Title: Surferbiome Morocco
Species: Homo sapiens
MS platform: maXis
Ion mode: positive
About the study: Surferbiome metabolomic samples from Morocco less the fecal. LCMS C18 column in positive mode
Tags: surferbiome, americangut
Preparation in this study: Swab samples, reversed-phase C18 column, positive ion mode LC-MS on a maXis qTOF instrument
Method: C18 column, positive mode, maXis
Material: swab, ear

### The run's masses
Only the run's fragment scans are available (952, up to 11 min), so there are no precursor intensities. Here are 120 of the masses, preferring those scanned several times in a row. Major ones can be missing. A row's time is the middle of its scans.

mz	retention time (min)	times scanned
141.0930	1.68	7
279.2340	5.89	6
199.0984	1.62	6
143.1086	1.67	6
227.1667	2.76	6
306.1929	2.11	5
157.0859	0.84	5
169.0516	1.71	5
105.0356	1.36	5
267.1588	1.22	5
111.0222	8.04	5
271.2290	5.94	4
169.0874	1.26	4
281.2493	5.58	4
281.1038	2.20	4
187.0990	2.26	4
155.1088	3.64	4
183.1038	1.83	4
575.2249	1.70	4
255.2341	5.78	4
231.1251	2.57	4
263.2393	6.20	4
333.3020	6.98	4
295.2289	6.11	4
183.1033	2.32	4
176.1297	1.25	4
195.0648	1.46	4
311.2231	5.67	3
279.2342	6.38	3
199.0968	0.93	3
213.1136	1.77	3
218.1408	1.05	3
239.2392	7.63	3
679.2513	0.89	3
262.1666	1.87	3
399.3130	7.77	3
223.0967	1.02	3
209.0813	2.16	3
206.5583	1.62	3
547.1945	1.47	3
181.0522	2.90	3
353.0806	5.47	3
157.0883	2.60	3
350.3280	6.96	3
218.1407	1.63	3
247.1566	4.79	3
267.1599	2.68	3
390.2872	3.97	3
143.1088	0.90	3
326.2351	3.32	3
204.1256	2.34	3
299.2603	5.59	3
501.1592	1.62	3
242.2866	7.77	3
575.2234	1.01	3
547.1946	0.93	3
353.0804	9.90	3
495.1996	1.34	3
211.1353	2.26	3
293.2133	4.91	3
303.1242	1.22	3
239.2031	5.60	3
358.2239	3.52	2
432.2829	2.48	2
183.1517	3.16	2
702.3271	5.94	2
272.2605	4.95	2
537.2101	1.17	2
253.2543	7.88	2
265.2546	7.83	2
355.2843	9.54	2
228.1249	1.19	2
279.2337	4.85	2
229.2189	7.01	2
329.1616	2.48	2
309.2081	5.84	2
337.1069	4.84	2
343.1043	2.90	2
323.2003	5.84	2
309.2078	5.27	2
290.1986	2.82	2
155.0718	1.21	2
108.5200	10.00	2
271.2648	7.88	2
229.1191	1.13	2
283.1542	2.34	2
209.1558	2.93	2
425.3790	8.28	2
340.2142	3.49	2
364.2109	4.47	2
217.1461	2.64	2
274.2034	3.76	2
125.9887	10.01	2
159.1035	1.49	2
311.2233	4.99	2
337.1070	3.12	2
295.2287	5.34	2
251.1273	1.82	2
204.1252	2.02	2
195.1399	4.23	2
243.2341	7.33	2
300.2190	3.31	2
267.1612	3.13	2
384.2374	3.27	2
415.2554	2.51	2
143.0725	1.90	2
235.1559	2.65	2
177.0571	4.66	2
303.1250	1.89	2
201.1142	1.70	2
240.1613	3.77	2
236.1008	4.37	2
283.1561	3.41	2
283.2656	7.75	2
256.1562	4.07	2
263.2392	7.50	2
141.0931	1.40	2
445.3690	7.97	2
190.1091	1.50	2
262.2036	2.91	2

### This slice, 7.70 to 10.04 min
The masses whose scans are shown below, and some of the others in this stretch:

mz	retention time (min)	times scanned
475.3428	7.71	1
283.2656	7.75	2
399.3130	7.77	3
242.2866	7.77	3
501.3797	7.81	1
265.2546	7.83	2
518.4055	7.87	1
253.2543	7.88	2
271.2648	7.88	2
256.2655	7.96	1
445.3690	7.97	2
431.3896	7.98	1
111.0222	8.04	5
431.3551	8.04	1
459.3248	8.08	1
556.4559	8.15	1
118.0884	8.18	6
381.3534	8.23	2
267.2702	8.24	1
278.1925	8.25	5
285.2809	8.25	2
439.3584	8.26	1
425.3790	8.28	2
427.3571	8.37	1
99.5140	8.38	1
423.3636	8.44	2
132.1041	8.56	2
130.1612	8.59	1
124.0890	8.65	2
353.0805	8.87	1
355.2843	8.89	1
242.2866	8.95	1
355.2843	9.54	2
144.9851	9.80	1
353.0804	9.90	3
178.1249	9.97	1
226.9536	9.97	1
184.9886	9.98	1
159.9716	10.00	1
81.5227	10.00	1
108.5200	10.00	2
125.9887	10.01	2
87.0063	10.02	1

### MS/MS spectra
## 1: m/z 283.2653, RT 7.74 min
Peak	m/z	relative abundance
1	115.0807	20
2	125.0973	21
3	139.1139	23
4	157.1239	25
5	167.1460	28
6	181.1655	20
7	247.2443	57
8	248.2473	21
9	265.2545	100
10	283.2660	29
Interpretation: Neutral losses: H2O to 265.2545, 2 H2O to 247.2443. Assigned ions: 265.2545 C18H33O+, 247.2443 C18H31+, 167.1460 C11H19O+. Probably FA 18:1, C18H34O2, as [M+H]+. Estimated probability 0.86.

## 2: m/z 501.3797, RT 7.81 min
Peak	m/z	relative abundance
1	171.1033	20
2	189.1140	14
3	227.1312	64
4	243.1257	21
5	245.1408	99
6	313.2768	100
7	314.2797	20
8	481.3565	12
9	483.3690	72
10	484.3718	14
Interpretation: Neutral losses: H2O to 483.3690. Fragments: 483.3690 C28H51O6+, 313.2768 C19H37O3+, 245.1408 C12H21O5+. Tentative composition C28H53O7+.

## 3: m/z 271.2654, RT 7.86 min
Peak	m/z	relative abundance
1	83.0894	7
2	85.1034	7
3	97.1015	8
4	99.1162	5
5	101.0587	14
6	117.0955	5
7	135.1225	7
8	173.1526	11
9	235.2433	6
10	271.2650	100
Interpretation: Neutral losses: 2 H2O to 235.2433. Fragments: 235.2433 C17H31+, 97.1015 C7H13+, 85.1034 C6H13+. Tentative composition C17H35O2+.

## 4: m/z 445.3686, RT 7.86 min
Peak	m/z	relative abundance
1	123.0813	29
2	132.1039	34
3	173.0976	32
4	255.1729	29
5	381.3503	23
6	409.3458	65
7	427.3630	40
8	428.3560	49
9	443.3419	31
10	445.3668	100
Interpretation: Neutral losses: 2 H2O to 409.3458, CH2O2 + H2O to 381.3503. Tentative composition C29H49O3+. This scan alone may not settle the call.

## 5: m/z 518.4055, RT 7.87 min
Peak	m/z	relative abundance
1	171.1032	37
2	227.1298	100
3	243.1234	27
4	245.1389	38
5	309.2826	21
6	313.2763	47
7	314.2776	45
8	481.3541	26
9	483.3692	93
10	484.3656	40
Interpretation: Neutral losses: H2O + NH3 to 483.3692. The ion is C28H56NO7+. Estimated probability 0.98. Likely class: Glycerolipids. This scan alone may not settle the call.

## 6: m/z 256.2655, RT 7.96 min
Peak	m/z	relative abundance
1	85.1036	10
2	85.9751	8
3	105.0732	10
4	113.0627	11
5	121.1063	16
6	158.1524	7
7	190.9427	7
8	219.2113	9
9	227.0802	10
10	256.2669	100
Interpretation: Tentative composition C16H34NO+.

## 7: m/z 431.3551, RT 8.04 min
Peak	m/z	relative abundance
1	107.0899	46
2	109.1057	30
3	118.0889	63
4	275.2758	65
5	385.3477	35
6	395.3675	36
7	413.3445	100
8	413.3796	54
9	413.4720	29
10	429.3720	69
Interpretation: Neutral losses: H2O to 413.3445, CH2O2 to 385.3477. Peaks explained: 413.3445 C28H45O2+, 275.2758 C20H35+. Tentative composition C28H47O3+. Much of the strong signal is not assigned to this ion.

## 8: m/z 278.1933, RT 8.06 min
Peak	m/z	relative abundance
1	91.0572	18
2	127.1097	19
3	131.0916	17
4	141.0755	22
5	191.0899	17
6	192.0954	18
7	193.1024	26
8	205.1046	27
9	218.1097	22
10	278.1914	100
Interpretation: Fragment formulas: 205.1046 C16H13+, 193.1024 C15H13+. The ion is C20H24N+.

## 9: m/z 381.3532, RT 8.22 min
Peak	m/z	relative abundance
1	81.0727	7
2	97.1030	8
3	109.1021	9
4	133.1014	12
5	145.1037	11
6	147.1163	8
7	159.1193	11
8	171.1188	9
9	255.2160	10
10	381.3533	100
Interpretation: Tentative composition C28H45+.

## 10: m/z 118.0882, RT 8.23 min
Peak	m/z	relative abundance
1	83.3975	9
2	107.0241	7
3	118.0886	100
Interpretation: Tentative composition C5H12NO2+. This scan alone may not settle the call.

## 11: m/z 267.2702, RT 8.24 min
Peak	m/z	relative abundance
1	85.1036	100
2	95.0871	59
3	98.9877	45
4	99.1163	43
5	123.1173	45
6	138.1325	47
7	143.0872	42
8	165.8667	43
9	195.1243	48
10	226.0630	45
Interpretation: Peaks explained: 123.1173 C9H15+, 95.0871 C7H11+, 85.1036 C6H13+. Tentative composition C18H35O+.

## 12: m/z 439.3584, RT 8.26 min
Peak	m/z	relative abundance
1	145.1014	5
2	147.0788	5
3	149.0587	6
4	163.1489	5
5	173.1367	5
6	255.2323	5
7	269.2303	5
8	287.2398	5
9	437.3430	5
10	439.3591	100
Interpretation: Fragments: 287.2398 C20H31O+, 269.2303 C20H29+, 163.1489 C12H19+, 145.1014 C11H13+. Tentative composition C30H47O2+. Estimated probability 0.59.

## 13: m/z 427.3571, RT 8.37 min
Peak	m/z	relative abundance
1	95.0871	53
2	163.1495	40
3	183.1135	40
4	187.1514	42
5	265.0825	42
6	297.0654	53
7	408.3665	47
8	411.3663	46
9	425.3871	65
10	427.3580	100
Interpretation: Tentative composition C29H47O2+. This scan alone may not settle the call.

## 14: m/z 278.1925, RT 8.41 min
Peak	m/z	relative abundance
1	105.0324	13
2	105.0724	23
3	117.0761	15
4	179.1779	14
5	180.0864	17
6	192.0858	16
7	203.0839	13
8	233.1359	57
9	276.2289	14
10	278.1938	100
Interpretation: Neutral losses: C2H7N to 233.1359. The ion is C20H24N+.

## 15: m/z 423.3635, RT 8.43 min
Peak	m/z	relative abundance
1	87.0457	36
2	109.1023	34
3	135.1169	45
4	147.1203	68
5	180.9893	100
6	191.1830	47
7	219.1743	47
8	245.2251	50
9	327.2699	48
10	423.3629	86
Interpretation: Tentative composition C30H47O+. This scan alone may not settle the call. Much of the strong signal is not assigned to this ion.

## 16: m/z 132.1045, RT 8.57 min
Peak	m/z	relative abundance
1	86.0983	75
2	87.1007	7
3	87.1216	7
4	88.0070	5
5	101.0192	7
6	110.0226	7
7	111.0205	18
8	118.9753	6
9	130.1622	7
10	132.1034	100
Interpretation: Neutral losses: CH2O2 to 86.0983. Low-mass fragments fit 86.0983 C5H12N+. Possible markers: 86.0983 (leucine or isoleucine immonium). Formula: undetermined. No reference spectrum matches.

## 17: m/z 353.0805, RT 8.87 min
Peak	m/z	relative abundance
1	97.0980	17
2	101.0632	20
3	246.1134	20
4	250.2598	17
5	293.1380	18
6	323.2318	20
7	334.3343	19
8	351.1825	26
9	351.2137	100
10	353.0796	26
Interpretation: Tentative composition C18H18KO5+. This ion alone may not settle the call. Much of the strong signal is not assigned to this ion.

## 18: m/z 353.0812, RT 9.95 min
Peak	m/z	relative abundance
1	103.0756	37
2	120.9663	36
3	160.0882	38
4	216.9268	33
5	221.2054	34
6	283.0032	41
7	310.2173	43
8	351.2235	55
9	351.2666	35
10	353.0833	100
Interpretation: Tentative composition C18H18KO5+. This ion alone may not settle the call. Much of the strong signal is not assigned to this ion.

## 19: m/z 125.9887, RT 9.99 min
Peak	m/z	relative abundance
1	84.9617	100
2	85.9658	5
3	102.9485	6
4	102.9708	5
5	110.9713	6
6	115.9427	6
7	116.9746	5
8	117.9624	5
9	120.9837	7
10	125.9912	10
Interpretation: Reads as inorganic or metal-containing ion. Estimated probability 0.80.

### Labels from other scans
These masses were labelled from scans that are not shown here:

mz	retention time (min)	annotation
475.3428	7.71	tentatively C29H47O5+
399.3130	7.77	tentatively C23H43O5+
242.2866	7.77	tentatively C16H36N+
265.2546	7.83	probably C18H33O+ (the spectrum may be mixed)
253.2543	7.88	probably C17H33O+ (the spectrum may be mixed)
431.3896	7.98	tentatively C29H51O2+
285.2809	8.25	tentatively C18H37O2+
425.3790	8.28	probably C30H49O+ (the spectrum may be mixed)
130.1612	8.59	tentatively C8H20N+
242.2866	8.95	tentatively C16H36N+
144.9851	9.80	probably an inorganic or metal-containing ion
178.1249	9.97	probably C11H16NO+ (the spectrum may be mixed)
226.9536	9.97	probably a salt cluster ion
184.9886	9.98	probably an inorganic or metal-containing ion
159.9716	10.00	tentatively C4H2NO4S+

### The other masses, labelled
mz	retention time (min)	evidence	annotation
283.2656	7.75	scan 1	likely FA 18:1, C18H34O2 [M+H]+
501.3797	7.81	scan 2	tentatively C28H53O7+
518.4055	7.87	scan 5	probably C28H56NO7+
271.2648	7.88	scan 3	tentatively C17H35O2+
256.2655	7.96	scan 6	tentatively C16H34NO+
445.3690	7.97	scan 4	tentatively C29H49O3+
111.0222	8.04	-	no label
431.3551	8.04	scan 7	tentatively C28H47O3+ (the spectrum may be mixed)
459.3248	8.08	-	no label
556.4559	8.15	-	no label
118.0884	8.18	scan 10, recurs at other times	tentatively C5H12NO2+ (perhaps background, or a peak's tail)
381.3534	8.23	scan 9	tentatively C28H45+
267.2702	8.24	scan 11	tentatively C18H35O+
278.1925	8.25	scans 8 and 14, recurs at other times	probably C20H24N+ (perhaps background, or a peak's tail)
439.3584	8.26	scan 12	tentatively C30H47O2+
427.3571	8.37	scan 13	tentatively C29H47O2+
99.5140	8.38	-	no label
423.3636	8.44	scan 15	tentatively C30H47O+ (the spectrum may be mixed)
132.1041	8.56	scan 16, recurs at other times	no label (perhaps background, or a peak's tail)
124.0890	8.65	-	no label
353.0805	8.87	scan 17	tentatively C18H18KO5+ (the spectrum may be mixed)
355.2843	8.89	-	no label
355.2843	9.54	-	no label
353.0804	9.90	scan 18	tentatively C18H18KO5+ (the spectrum may be mixed)
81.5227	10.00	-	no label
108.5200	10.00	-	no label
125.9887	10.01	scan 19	probably an inorganic or metal-containing ion
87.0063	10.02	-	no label